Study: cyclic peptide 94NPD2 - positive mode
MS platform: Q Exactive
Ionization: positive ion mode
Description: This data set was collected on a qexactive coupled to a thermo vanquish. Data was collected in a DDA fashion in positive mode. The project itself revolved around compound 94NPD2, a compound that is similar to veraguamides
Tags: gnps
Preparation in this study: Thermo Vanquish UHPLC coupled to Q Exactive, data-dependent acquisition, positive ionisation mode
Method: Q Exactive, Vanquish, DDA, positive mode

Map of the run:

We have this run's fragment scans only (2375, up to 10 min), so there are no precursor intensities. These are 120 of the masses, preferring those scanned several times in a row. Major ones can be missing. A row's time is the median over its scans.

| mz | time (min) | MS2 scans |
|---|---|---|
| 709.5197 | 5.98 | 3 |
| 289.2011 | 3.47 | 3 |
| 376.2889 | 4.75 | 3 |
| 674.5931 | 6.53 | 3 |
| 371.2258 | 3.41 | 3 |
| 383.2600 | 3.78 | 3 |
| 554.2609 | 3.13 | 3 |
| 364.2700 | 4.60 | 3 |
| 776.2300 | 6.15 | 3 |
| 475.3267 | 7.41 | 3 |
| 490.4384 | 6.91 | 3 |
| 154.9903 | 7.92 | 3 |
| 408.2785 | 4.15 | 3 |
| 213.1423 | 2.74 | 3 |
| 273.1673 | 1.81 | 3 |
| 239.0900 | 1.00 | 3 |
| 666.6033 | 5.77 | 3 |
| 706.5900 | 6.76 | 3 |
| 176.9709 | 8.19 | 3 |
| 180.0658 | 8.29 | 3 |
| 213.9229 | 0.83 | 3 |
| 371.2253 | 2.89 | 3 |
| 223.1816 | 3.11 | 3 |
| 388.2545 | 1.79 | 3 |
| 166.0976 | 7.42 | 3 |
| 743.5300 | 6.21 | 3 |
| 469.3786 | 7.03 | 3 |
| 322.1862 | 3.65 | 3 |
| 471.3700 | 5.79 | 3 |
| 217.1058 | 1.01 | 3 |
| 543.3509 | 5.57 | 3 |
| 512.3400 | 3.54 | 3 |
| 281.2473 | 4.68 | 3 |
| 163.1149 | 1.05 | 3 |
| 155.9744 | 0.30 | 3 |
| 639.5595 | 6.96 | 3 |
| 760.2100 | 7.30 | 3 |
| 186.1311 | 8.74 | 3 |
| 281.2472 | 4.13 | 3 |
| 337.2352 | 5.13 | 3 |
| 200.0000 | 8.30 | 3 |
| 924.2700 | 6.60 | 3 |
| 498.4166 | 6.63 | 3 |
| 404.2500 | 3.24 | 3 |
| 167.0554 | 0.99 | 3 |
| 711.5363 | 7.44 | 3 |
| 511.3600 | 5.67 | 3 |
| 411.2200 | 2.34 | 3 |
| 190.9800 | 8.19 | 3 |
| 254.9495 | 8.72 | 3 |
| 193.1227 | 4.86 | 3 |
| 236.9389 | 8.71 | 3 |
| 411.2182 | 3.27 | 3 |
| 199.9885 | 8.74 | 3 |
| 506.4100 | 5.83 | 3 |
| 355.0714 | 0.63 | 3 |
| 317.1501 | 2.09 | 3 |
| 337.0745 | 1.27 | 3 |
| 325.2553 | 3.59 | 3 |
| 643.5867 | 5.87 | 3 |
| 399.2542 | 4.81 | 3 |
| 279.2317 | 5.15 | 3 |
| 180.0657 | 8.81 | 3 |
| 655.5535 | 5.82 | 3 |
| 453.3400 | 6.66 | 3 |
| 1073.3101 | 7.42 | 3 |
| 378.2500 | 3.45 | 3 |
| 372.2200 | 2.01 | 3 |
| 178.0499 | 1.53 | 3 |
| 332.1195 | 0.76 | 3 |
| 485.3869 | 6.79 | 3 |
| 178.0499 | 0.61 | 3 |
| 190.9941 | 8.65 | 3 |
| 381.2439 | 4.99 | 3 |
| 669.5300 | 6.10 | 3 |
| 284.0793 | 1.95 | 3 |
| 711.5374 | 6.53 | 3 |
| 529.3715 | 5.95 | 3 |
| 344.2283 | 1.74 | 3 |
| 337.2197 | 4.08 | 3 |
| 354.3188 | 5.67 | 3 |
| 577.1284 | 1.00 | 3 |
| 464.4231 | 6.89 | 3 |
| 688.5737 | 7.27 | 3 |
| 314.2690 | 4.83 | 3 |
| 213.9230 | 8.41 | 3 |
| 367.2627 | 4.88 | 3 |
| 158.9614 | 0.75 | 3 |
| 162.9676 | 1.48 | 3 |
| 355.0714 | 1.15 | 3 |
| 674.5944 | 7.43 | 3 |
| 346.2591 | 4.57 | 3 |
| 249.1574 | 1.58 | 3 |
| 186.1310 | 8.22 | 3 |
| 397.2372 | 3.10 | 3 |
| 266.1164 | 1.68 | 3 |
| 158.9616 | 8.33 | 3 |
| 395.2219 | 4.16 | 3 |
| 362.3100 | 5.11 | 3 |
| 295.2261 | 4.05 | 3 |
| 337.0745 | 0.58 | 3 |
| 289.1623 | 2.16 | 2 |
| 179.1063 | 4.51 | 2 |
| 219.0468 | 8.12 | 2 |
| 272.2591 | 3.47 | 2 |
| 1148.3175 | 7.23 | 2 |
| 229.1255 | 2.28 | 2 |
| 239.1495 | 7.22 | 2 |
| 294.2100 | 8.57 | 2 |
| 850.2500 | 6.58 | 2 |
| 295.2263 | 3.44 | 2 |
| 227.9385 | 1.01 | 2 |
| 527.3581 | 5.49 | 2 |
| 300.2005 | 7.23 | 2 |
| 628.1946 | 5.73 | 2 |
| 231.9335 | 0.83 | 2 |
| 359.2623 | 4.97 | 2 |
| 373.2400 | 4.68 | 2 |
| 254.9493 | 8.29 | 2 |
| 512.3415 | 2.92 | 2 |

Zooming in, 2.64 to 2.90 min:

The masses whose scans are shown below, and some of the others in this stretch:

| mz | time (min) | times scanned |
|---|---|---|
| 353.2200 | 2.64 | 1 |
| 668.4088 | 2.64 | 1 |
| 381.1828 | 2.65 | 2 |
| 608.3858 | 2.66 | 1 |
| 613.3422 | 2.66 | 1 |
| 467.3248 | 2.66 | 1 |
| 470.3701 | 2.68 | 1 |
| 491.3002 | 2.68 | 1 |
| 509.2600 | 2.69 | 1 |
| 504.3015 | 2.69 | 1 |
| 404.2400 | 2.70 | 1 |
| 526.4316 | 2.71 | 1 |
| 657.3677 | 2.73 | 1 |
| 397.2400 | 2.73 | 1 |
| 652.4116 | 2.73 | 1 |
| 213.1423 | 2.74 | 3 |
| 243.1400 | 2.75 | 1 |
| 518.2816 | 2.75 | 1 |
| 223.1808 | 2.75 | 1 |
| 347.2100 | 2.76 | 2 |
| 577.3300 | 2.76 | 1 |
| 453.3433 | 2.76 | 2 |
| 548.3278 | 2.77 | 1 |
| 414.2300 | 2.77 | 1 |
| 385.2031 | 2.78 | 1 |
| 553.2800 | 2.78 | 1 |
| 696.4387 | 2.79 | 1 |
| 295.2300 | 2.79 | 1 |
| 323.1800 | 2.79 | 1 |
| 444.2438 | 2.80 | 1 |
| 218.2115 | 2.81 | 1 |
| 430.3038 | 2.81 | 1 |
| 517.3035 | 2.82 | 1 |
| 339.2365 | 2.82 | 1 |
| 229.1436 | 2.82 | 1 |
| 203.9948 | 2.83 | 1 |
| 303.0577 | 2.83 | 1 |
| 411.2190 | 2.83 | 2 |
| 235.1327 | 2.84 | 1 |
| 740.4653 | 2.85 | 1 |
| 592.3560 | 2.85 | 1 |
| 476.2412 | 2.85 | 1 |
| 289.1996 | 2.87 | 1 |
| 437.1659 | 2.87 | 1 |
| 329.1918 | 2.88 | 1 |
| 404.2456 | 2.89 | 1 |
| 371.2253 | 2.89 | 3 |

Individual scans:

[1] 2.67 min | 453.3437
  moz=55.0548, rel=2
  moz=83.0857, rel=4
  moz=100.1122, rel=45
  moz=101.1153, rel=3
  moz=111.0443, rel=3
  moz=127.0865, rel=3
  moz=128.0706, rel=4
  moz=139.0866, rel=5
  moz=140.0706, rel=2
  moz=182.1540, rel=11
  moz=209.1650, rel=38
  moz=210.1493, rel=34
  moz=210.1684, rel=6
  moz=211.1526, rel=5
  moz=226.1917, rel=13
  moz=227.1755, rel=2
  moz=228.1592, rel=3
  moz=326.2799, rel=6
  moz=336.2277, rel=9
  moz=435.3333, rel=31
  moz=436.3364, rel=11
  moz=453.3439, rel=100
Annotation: Composition C24H45N4O4+; not identified further. Estimated probability 1.00. Class: Lactams.
Peaks: m/z 55.0548 C4H7+ | m/z 83.0857 C6H11+ | m/z 100.1122 C6H14N+ | m/z 111.0443 C6H7O2+ | m/z 127.0865 C6H11N2O+ | m/z 128.0706 C6H10NO2+ | m/z 139.0866 C7H11N2O+ | m/z 140.0706 C7H10NO2+ | m/z 182.1540 C11H20NO+ | m/z 209.1650 C12H21N2O+ | m/z 210.1493 C12H20NO2+ | m/z 226.1917 C12H24N3O+ | m/z 227.1755 C12H23N2O2+ | m/z 228.1592 C12H22NO3+ | m/z 326.2799 C18H36N3O2+ | m/z 336.2277 C18H30N3O3+ | m/z 435.3333 C24H43N4O3+ (loss of H2O) | m/z 453.3439 C24H45N4O4+ (precursor)

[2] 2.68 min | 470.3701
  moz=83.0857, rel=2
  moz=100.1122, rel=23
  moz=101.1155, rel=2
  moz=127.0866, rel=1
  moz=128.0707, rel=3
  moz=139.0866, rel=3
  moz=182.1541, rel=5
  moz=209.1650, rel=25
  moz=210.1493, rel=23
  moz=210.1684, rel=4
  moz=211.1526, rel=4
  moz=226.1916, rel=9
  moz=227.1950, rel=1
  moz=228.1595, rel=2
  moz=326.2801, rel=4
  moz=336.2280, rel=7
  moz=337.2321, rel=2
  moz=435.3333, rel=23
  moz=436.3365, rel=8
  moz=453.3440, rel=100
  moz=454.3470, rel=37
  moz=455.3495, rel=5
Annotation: Tentatively O=C1CCCCC(=O)NCCCCCCNC(=O)CCCCC(=O)NCCCCCCN1 or a related isomer (C24H44N4O4, [M+NH4]+). Estimated probability 0.51.
Candidates for C24H44N4O4 [M+NH4]+, with the chance of each: O=C1CCCCC(=O)NCCCCCCNC(=O)CCCCC(=O)NCCCCCCN1 (0.39) | something else (0.61)
Peaks: m/z 100.1122 C6H14N+ | m/z 182.1541 C11H20NO+ | m/z 209.1650 C12H21N2O+ | m/z 210.1493 C12H20NO2+ | m/z 226.1916 C12H24N3O+ | m/z 435.3333 C24H43N4O3+ (loss of H2O + NH3) | m/z 453.3440 C24H45N4O4+ (loss of NH3)

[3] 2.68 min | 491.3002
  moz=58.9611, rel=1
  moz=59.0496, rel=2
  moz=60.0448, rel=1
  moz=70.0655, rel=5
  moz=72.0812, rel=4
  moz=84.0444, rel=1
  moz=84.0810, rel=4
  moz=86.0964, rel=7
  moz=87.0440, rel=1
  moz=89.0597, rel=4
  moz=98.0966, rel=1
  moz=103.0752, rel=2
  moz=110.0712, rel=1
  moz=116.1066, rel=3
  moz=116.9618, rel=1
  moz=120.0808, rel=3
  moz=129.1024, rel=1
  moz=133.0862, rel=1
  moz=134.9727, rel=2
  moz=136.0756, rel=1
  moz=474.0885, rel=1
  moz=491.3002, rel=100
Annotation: Appears at about the same time as scan 2, and the two masses fit one molecule, C24H44N4O4, as [M+NH4]+ there and [M+K]+ here. Tentatively O=C1CCCCC(=O)NCCCCCCNC(=O)CCCCC(=O)NCCCCCCN1 (C24H44N4O4, [M+K]+). This ion alone may not settle the call. Estimated probability 0.52.
Peaks: m/z 59.0496 C3H7O+ | m/z 60.0448 C2H6NO+ | m/z 70.0655 C4H8N+ | m/z 72.0812 C4H10N+ | m/z 84.0444 C4H6NO+ | m/z 84.0810 C5H10N+ | m/z 86.0964 C5H12N+ | m/z 87.0440 C4H7O2+ | m/z 98.0966 C6H12N+ | m/z 103.0752 C5H11O2+ | m/z 110.0712 C5H8N3+ | m/z 116.1066 C6H14NO+ | m/z 116.9618 C4KNO+• | m/z 120.0808 C8H10N+ | m/z 129.1024 C6H13N2O+ | m/z 134.9727 C4H2KNO2+• | m/z 136.0756 C8H10NO+ | m/z 491.3002 C24H44KN4O4+ (precursor)

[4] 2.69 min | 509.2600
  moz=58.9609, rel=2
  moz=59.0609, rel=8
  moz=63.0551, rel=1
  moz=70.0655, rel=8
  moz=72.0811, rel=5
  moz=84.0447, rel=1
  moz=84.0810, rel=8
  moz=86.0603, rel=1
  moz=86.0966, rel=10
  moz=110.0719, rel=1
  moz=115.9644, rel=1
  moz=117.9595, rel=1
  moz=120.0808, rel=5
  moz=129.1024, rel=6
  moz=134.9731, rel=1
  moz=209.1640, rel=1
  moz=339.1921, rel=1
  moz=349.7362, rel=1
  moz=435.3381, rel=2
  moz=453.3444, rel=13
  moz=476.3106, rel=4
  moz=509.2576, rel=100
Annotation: Small ions: 120.0808 C8H10N+, 86.0966 C5H12N+, 86.0603 C4H8NO+, 84.0810 C5H10N+, 84.0447 C4H6NO+, 72.0811 C4H10N+, 70.0655 C4H8N+, 59.0609 C2H7N2+.

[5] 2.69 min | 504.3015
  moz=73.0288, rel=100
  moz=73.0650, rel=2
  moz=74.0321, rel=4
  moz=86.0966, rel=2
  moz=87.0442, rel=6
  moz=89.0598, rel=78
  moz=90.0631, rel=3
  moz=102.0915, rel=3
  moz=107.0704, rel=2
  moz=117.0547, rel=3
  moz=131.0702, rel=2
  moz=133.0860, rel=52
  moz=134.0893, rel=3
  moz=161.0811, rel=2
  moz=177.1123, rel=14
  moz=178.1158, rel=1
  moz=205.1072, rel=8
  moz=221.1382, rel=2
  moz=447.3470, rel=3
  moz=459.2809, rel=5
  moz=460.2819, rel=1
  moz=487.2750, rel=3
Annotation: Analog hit: undecaethylene glycol | OCCOCCOCCOCCOCCOCCOCCOCCOCCOCCOCCO | [M+NH4]+ | delta -16.0313 | -CH4. (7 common, 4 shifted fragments) So [M+NH4]+ of C21H42O12. The link is tentative.
Peaks: m/z 73.0288 C3H5O2+ | m/z 73.0650 C4H9O+ | m/z 87.0442 C4H7O2+ | m/z 89.0598 C4H9O2+ | m/z 117.0547 C5H9O3+ | m/z 131.0702 C6H11O3+ | m/z 133.0860 C6H13O3+ | m/z 161.0811 C7H13O4+ | m/z 177.1123 C8H17O4+ | m/z 205.1072 C9H17O5+ | m/z 221.1382 C10H21O5+ | m/z 487.2750 C21H43O12+ (loss of NH3)

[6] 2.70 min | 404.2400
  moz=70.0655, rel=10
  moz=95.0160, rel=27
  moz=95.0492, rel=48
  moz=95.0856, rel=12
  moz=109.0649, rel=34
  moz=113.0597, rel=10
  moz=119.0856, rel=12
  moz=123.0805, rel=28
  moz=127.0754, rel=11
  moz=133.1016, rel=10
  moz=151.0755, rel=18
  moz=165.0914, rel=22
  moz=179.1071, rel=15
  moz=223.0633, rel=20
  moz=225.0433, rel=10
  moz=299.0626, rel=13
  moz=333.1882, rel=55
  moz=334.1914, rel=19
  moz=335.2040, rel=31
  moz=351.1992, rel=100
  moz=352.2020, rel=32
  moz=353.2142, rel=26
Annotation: Small ions: 133.1016 C10H13+, 119.0856 C9H11+, 95.0856 C7H11+, 70.0655 C4H8N+.

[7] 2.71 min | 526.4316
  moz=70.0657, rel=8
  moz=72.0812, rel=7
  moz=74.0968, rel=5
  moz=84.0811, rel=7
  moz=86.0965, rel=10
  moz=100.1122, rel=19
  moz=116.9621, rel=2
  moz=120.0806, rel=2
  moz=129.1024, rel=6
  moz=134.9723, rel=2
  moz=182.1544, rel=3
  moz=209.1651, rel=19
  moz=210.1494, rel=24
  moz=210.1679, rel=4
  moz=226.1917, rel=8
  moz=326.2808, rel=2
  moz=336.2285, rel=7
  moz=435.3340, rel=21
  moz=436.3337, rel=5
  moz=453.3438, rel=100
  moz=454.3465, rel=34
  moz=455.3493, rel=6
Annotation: Small ions: 100.1122 C6H14N+, 86.0965 C5H12N+, 84.0811 C5H10N+, 72.0812 C4H10N+, 70.0657 C4H8N+.

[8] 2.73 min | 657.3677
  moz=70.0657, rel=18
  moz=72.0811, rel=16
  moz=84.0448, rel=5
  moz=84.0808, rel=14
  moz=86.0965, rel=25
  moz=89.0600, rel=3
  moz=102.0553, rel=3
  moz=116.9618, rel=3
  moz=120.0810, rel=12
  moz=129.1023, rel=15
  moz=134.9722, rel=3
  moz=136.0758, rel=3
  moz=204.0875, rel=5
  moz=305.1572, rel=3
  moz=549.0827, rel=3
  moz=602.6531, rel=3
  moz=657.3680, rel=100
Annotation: Small ions: 120.0810 C8H10N+, 102.0553 C4H8NO2+, 89.0600 C4H9O2+, 86.0965 C5H12N+, 84.0808 C5H10N+, 84.0448 C4H6NO+, 72.0811 C4H10N+, 70.0657 C4H8N+.

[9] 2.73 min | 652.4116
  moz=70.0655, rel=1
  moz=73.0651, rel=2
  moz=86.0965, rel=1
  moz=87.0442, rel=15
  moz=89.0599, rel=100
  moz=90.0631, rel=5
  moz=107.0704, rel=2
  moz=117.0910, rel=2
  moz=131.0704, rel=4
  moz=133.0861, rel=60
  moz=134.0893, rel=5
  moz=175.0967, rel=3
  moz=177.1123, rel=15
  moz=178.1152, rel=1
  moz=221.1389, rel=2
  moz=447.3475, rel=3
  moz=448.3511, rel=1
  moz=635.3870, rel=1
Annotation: Level 3: C28H58O15 | [M+NH4]+ | HO-PEG14-OH or isomer | C(COCCOCCOCCOCCOCCOCCOCCOCCOCCO)OCCOCCOCCOCCO.
Peaks: m/z 73.0651 C4H9O+ | m/z 87.0442 C4H7O2+ | m/z 89.0599 C4H9O2+ | m/z 117.0910 C6H13O2+ | m/z 131.0704 C6H11O3+ | m/z 133.0861 C6H13O3+ | m/z 175.0967 C8H15O4+ | m/z 177.1123 C8H17O4+ | m/z 221.1389 C10H21O5+ | m/z 635.3870 C28H59O15+ (loss of NH3)

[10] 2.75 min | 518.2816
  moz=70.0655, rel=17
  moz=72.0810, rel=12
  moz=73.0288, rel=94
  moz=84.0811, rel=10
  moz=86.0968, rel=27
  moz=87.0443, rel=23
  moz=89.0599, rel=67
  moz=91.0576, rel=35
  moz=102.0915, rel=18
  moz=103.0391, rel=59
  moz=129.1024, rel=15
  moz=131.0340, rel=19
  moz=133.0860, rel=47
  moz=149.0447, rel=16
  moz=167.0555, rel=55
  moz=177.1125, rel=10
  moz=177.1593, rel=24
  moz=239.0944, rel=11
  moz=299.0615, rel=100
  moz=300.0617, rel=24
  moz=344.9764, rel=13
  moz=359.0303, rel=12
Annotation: Small ions: 103.0391 C4H7O3+, 89.0599 C4H9O2+, 87.0443 C4H7O2+, 86.0968 C5H12N+, 84.0811 C5H10N+, 73.0288 C3H5O2+, 72.0810 C4H10N+, 70.0655 C4H8N+.

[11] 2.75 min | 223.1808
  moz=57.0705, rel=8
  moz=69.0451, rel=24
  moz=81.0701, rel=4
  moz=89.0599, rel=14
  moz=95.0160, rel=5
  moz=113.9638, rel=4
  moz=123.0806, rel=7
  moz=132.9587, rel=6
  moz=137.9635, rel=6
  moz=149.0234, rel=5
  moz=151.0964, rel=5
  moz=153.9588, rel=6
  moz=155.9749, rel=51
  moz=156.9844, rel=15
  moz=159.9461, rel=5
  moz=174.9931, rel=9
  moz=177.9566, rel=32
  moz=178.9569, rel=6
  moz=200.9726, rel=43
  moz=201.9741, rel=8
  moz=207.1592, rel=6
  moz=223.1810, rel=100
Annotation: Tentative composition C13H23N2O+. This spectrum alone may not be enough to confirm it. Some main peaks are unassigned, so the spectrum may be mixed.

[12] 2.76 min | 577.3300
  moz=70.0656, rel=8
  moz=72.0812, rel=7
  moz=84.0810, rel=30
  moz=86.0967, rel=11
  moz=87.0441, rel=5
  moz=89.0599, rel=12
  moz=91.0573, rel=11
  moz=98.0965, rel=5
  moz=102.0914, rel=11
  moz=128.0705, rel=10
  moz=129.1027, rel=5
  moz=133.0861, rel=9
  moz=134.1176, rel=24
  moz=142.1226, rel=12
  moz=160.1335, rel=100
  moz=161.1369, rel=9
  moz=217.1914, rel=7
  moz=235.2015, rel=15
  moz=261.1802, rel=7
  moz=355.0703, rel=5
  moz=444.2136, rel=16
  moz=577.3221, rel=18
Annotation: Small ions: 134.1176 C6H16NO2+, 98.0965 C6H12N+, 89.0599 C4H9O2+, 87.0441 C4H7O2+, 86.0967 C5H12N+, 84.0810 C5H10N+, 72.0812 C4H10N+, 70.0656 C4H8N+.

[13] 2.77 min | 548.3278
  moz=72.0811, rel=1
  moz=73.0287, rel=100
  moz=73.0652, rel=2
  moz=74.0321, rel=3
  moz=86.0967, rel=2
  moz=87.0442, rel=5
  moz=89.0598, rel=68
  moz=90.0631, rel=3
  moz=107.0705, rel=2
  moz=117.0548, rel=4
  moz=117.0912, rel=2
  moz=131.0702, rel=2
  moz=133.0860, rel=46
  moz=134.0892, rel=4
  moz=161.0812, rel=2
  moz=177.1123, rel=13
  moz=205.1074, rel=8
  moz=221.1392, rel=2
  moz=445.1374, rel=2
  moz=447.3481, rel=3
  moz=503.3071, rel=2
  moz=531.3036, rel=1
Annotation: Likely formula C23H46O13 ([M+NH4]+, ion C23H50NO13+). Estimated probability 0.88.
Candidates for C23H46O13 [M+NH4]+, with the chance of each: O=COCCOCCOCCOCCOCCOCCOCCOCCOCCOCCOCCO (in silico) (0.20) | something else (0.80)
Peaks: m/z 73.0287 C3H5O2+ | m/z 87.0442 C4H7O2+ | m/z 89.0598 C4H9O2+ | m/z 133.0860 C6H13O3+ | m/z 177.1123 C8H17O4+ | m/z 205.1074 C9H17O5+

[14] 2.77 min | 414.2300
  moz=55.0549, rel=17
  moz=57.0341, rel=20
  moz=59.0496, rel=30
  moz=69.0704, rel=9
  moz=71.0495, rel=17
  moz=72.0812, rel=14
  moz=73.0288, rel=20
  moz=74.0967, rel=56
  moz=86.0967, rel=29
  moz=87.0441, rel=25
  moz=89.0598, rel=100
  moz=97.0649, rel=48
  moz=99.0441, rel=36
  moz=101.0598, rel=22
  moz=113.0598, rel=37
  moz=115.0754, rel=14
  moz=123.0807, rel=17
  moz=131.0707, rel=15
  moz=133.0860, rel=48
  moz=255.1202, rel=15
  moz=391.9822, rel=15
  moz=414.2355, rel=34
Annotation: Small ions: 131.0707 C6H11O3+, 123.0807 C8H11O+, 89.0598 C4H9O2+, 87.0441 C4H7O2+, 86.0967 C5H12N+, 74.0967 C4H12N+, 73.0288 C3H5O2+, 72.0812 C4H10N+, 71.0495 C4H7O+, 69.0704 C5H9+, 59.0496 C3H7O+, 57.0341 C3H5O+, 55.0549 C4H7+. Tentative formulas, best first: C21H36NO5S+, score 0.32; C24H32NO5+, score 0.18.

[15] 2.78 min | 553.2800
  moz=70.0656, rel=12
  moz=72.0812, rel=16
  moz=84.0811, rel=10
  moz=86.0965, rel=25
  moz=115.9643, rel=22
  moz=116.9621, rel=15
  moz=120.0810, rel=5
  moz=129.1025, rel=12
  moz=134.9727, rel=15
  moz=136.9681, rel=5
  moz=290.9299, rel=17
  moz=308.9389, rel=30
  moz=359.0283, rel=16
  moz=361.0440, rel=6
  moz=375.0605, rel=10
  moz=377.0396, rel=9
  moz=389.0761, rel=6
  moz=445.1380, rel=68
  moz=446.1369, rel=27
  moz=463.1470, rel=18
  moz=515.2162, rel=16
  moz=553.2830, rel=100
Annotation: Comes out with scan 13, and the two masses fit one molecule, C23H46O13, as [M+NH4]+ there and [M+Na]+ here. From this scan alone: Small ions: 120.0810 C8H10N+, 86.0965 C5H12N+, 84.0811 C5H10N+, 72.0812 C4H10N+, 70.0656 C4H8N+.

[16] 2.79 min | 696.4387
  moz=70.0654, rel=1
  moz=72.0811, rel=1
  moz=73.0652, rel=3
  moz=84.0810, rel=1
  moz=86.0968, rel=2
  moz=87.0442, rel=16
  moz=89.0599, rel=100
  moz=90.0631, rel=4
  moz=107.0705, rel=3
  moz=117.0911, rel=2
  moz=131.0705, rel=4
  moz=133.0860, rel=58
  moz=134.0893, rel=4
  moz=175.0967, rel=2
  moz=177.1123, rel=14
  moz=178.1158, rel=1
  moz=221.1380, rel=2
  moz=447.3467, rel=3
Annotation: [M+NH4]+ of C30H62O16, probably HO-PEG15-OH, OCCOCCOCCOCCOCCOCCOCCOCCOCCOCCOCCOCCOCCOCCOCCO. Estimated probability 0.89. Class: Organooxygen compounds.
Candidates for C30H62O16 [M+NH4]+, with the chance of each: HO-PEG15-OH, OCCOCCOCCOCCOCCOCCOCCOCCOCCOCCOCCOCCOCCOCCOCCO (0.89) | something else (0.11)
Peaks: m/z 87.0442 C4H7O2+ | m/z 89.0599 C4H9O2+ | m/z 131.0705 C6H11O3+ | m/z 133.0860 C6H13O3+ | m/z 177.1123 C8H17O4+

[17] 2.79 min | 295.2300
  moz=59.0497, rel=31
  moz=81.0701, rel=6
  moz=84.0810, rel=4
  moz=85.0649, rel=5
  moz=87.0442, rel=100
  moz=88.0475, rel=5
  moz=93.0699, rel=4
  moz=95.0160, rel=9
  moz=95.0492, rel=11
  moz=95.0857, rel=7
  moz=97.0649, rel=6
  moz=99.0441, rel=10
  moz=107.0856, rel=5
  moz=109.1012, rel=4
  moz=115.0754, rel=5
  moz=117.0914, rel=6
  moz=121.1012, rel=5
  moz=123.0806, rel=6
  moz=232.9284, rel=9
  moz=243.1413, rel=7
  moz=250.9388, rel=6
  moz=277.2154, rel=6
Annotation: Small ions: 95.0857 C7H11+, 87.0442 C4H7O2+, 81.0701 C6H9+, 59.0497 C3H7O+.

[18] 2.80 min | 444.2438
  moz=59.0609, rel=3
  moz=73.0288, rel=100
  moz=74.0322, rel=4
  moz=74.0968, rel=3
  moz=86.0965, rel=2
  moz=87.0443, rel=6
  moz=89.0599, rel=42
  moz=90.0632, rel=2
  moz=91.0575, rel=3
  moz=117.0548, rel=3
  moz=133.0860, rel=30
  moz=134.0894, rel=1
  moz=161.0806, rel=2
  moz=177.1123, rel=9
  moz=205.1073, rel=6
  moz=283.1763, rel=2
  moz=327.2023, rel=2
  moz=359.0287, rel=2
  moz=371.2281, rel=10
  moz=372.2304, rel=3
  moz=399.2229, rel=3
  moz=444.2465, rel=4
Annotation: Likely formula C18H34O11 ([M+NH4]+, ion C18H38NO11+). Estimated probability 0.80.
Candidates for C18H34O11 [M+NH4]+, with the chance of each: O=C(O)CCOCCOCCOCCOCCOCCOCCOCCC(=O)O (0.15) | O=COCCOCCOCCOCCOCCOCCOCCOCCOC=O (in silico) (0.14) | something else (0.71)
Peaks: m/z 73.0288 C3H5O2+ | m/z 87.0443 C4H7O2+ | m/z 89.0599 C4H9O2+ | m/z 133.0860 C6H13O3+ | m/z 177.1123 C8H17O4+ | m/z 205.1073 C9H17O5+ | m/z 371.2281 C16H35O9+ (loss of C2H3NO2) | m/z 444.2465 C18H38NO11+ (precursor)

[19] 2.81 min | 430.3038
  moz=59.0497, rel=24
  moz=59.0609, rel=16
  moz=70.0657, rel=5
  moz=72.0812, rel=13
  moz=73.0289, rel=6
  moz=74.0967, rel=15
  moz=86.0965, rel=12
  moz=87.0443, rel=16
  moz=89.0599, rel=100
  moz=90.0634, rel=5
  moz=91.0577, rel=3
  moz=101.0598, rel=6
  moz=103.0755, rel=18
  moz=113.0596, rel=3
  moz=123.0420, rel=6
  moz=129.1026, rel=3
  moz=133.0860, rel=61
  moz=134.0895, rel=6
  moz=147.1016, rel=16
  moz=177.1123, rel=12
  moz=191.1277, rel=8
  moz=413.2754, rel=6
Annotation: Likely formula C19H40O9 ([M+NH4]+, ion C19H44NO9+). Estimated probability 0.95.
Peaks: m/z 59.0497 C3H7O+ | m/z 73.0289 C3H5O2+ | m/z 87.0443 C4H7O2+ | m/z 89.0599 C4H9O2+ | m/z 101.0598 C5H9O2+ | m/z 103.0755 C5H11O2+ | m/z 133.0860 C6H13O3+ | m/z 147.1016 C7H15O3+ | m/z 177.1123 C8H17O4+ | m/z 191.1277 C9H19O4+ | m/z 413.2754 C19H41O9+ (loss of NH3)

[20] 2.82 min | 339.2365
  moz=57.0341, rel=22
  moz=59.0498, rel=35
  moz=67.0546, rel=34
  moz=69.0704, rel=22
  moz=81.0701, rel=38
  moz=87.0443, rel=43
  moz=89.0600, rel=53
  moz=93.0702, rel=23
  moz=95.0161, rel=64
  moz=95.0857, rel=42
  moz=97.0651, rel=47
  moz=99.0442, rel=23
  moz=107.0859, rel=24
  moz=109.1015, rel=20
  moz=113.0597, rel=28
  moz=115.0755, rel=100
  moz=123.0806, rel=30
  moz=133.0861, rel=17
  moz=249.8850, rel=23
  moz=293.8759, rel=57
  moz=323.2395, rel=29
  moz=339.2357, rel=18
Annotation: Small ions: 109.1015 C8H13+, 107.0859 C8H11+, 97.0651 C6H9O+, 95.0857 C7H11+, 93.0702 C7H9+, 89.0600 C4H9O2+, 87.0443 C4H7O2+, 81.0701 C6H9+, 69.0704 C5H9+, 67.0546 C5H7+, 59.0498 C3H7O+, 57.0341 C3H5O+.

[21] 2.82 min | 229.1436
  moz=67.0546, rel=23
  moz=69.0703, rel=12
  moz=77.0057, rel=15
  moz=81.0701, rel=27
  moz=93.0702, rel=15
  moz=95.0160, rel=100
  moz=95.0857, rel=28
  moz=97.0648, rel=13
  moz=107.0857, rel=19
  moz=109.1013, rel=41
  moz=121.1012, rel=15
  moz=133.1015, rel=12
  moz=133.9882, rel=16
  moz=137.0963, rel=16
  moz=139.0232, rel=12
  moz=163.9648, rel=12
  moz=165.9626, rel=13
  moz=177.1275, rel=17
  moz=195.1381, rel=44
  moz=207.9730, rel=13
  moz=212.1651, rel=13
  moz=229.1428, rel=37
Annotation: Tentative composition C12H21O4+. Estimated probability 0.60.
Peaks: m/z 67.0546 C5H7+ | m/z 69.0703 C5H9+ | m/z 81.0701 C6H9+ | m/z 93.0702 C7H9+ | m/z 95.0857 C7H11+ | m/z 97.0648 C6H9O+ | m/z 107.0857 C8H11+ | m/z 109.1013 C8H13+ | m/z 121.1012 C9H13+ | m/z 133.1015 C10H13+ | m/z 137.0963 C9H13O+ (loss of C3H8O3) | m/z 229.1428 C12H21O4+ (precursor)

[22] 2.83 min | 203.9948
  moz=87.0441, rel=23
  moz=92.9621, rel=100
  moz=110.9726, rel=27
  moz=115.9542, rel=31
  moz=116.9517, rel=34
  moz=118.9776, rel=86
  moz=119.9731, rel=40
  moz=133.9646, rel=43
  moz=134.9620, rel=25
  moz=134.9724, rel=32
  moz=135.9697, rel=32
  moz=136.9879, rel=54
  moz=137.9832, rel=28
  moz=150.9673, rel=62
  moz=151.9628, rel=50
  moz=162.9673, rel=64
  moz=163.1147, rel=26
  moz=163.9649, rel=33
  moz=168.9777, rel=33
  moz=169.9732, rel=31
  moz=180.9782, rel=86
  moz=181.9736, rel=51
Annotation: Reads as inorganic or metal-containing ion. Estimated probability 0.80.

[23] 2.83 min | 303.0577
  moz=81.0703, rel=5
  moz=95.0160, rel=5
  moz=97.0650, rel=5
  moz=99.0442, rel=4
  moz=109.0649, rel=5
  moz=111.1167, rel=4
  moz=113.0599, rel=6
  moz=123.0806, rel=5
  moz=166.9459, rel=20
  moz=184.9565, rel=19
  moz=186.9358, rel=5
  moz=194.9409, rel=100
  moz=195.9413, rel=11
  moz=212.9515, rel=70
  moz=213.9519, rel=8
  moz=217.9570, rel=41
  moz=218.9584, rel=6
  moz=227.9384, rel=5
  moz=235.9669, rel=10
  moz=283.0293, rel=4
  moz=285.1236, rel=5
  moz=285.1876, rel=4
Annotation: Reads as inorganic or metal-containing ion. Estimated probability 0.80.

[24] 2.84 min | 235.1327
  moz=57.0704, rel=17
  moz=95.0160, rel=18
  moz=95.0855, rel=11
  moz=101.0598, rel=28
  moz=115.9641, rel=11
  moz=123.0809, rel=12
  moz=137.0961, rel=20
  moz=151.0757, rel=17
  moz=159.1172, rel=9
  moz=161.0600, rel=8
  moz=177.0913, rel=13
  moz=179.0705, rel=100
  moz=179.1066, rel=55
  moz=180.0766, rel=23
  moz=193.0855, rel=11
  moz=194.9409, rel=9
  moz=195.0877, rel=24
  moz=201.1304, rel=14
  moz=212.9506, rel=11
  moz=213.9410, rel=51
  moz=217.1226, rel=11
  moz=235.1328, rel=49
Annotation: Likely formula C14H18O3 ([M+H]+, ion C14H19O3+). Estimated probability 0.75.
Peaks: m/z 57.0704 C4H9+ | m/z 95.0855 C7H11+ | m/z 101.0598 C5H9O2+ | m/z 123.0809 C8H11O+ | m/z 137.0961 C9H13O+ (loss of C5H6O2) | m/z 151.0757 C9H11O2+ (loss of C5H8O) | m/z 159.1172 C12H15+ (loss of C2H4O3) | m/z 161.0600 C10H9O2+ (loss of C4H10O) | m/z 177.0913 C11H13O2+ (loss of C3H6O) | m/z 179.0705 C10H11O3+ (loss of C4H8) | m/z 179.1066 C11H15O2+ (loss of C3H4O) | m/z 193.0855 C11H13O3+ (loss of C3H6) | m/z 217.1226 C14H17O2+ (loss of H2O) | m/z 235.1328 C14H19O3+ (precursor)

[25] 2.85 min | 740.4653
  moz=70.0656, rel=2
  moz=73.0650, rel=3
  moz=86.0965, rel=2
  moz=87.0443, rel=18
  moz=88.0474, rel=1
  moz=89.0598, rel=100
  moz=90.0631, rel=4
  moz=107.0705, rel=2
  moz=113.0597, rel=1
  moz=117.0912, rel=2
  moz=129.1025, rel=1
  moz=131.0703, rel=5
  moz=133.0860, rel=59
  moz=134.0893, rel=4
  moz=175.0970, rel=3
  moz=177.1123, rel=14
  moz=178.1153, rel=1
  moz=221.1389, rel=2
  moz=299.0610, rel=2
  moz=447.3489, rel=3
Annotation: [M+NH4]+ of C32H66O17, probably HO-PEG16-OH, OCCOCCOCCOCCOCCOCCOCCOCCOCCOCCOCCOCCOCCOCCOCCOCCO. Estimated probability 0.84.
Candidates for C32H66O17 [M+NH4]+, with the chance of each: HO-PEG16-OH, OCCOCCOCCOCCOCCOCCOCCOCCOCCOCCOCCOCCOCCOCCOCCOCCO (0.84) | something else (0.16)
Peaks: m/z 87.0443 C4H7O2+ | m/z 89.0598 C4H9O2+ | m/z 131.0703 C6H11O3+ | m/z 133.0860 C6H13O3+ | m/z 177.1123 C8H17O4+

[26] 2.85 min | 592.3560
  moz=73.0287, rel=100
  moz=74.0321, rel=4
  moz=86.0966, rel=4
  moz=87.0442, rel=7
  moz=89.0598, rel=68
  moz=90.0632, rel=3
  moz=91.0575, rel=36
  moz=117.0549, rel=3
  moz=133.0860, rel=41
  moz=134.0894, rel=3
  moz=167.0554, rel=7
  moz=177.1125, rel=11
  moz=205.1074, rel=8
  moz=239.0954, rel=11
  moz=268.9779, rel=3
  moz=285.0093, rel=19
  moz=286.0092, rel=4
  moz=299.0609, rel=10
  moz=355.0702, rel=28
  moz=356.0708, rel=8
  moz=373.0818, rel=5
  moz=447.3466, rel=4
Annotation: Small ions: 89.0598 C4H9O2+, 87.0442 C4H7O2+, 73.0287 C3H5O2+.

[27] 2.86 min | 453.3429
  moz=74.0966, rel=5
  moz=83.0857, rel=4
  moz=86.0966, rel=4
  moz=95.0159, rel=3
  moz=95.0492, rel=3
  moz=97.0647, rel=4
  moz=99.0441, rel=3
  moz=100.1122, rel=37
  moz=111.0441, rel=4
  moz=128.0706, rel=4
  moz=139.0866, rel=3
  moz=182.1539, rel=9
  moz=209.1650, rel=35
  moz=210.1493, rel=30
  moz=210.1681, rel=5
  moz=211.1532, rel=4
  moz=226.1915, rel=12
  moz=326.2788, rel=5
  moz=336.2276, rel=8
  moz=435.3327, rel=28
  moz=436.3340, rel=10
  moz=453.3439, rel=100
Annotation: Composition C24H45N4O4+; not identified further. Estimated probability 1.00. Class: Lactams.
Peaks: m/z 74.0966 C4H12N+ | m/z 83.0857 C6H11+ | m/z 86.0966 C5H12N+ | m/z 95.0492 C6H7O+ | m/z 97.0647 C6H9O+ | m/z 99.0441 C5H7O2+ | m/z 100.1122 C6H14N+ | m/z 111.0441 C6H7O2+ | m/z 128.0706 C6H10NO2+ | m/z 139.0866 C7H11N2O+ | m/z 182.1539 C11H20NO+ | m/z 209.1650 C12H21N2O+ | m/z 210.1493 C12H20NO2+ | m/z 226.1915 C12H24N3O+ | m/z 326.2788 C18H36N3O2+ | m/z 336.2276 C18H30N3O3+ | m/z 435.3327 C24H43N4O3+ (loss of H2O) | m/z 453.3439 C24H45N4O4+ (precursor)

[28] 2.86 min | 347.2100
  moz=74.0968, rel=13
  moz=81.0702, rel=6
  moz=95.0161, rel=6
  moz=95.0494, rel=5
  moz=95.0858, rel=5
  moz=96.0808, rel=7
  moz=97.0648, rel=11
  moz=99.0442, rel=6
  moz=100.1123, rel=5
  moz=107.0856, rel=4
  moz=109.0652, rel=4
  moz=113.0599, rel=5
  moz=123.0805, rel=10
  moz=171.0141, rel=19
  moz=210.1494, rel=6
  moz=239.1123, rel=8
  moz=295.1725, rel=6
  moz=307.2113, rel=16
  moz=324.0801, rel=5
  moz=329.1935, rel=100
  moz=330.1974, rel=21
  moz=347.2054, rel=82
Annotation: Small ions: 100.1123 C6H14N+, 96.0808 C6H10N+, 95.0494 C6H7O+, 81.0702 C6H9+, 74.0968 C4H12N+.

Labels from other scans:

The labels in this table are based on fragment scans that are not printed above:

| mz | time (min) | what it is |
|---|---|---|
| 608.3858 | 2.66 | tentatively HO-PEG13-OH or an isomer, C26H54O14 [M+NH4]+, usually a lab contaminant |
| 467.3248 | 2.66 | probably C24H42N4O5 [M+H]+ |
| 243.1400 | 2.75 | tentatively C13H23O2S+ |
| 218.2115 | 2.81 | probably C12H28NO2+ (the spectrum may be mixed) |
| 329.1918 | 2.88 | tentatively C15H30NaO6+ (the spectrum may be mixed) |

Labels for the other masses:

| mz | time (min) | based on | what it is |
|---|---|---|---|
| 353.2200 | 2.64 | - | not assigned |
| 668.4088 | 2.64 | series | probably a PEG-type polymer or detergent, one of a series with steps of C2H4O |
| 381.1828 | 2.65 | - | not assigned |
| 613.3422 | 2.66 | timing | probably [M+Na]+ of the molecule that gives 608.3858 (tentatively HO-PEG13-OH or an isomer), usually a lab contaminant |
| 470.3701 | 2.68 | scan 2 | tentatively O=C1CCCCC(=O)NCCCCCCNC(=O)CCCCC(=O)NCCCCCCN1 or an isomer, C24H44N4O4 [M+NH4]+, usually a lab contaminant |
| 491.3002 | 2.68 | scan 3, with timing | probably [M+K]+ of the molecule that gives 470.3701 (tentatively O=C1CCCCC(=O)NCCCCCCNC(=O)CCCCC(=O)NCCCCCCN1 or an isomer), usually a lab contaminant |
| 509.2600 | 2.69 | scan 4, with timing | probably [M+Na]+ of the molecule that gives 504.3015 (C21H42O12), in a PEG-type series, so probably a contaminant |
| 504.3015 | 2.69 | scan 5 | probably C21H42O12 [M+NH4]+, in a PEG-type series, so probably a contaminant |
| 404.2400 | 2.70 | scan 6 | not assigned |
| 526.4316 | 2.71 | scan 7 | not assigned |
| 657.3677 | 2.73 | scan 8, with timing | probably [M+Na]+ of the molecule that gives 652.4116 (tentatively HO-PEG14-OH or an isomer), usually a lab contaminant |
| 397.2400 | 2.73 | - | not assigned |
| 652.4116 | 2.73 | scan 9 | tentatively HO-PEG14-OH or an isomer, C28H58O15 [M+NH4]+, usually a lab contaminant |
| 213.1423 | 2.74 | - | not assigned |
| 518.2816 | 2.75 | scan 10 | not assigned |
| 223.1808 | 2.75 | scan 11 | tentatively C13H23N2O+ (the spectrum may be mixed) |
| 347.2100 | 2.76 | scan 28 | not assigned |
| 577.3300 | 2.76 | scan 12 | not assigned |
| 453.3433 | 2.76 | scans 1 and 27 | C24H45N4O4+ |
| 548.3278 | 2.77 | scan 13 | probably C23H46O13 [M+NH4]+, in a PEG-type series, so probably a contaminant |
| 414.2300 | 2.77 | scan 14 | not assigned |
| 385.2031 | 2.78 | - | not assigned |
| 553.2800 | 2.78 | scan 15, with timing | probably [M+Na]+ of the molecule that gives 548.3278 (C23H46O13), in a PEG-type series, so probably a contaminant |
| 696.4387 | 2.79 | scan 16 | likely HO-PEG15-OH, C30H62O16 [M+NH4]+, usually a lab contaminant |
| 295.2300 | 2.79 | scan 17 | not assigned |
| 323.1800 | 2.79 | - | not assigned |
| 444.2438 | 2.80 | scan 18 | probably C18H34O11 [M+NH4]+ |
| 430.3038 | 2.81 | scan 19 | probably C19H40O9 [M+NH4]+ |
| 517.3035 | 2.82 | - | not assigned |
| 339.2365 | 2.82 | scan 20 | not assigned |
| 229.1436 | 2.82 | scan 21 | tentatively C12H21O4+ |
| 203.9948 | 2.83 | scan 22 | probably an inorganic or metal-containing ion |
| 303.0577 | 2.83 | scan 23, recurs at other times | probably an inorganic or metal-containing ion (perhaps background, or a peak's tail) |
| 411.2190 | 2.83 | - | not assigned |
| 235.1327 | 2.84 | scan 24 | probably C14H18O3 [M+H]+ |
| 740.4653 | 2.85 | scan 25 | likely HO-PEG16-OH, C32H66O17 [M+NH4]+, usually a lab contaminant |
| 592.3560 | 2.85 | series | probably a PEG-type polymer or detergent, one of a series with steps of C2H4O |
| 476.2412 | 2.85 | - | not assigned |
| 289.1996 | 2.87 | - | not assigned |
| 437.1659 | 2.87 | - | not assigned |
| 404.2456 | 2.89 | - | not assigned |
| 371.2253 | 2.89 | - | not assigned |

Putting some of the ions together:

- At 2.66 min, 2 masses probably come from one molecule, tentatively HO-PEG13-OH or an isomer (C26H54O14), usually a lab contaminant: 608.3858 [M+NH4]+ and 613.3422 [M+Na]+.
- At 2.68 min, 2 masses probably come from one molecule, tentatively O=C1CCCCC(=O)NCCCCCCNC(=O)CCCCC(=O)NCCCCCCN1 or an isomer (C24H44N4O4), usually a lab contaminant: 470.3701 [M+NH4]+ and 491.3002 [M+K]+.
- At 2.69 min, 2 masses probably come from one molecule, C21H42O12, in a PEG-type series, so probably a contaminant: 504.3015 [M+NH4]+ and 509.2600 [M+Na]+.
- At 2.73 min, 2 masses probably come from one molecule, tentatively HO-PEG14-OH or an isomer (C28H58O15), usually a lab contaminant: 652.4116 [M+NH4]+ and 657.3677 [M+Na]+.
- At 2.77 min, 2 masses probably come from one molecule, C23H46O13, in a PEG-type series, so probably a contaminant: 548.3278 [M+NH4]+ and 553.2800 [M+Na]+.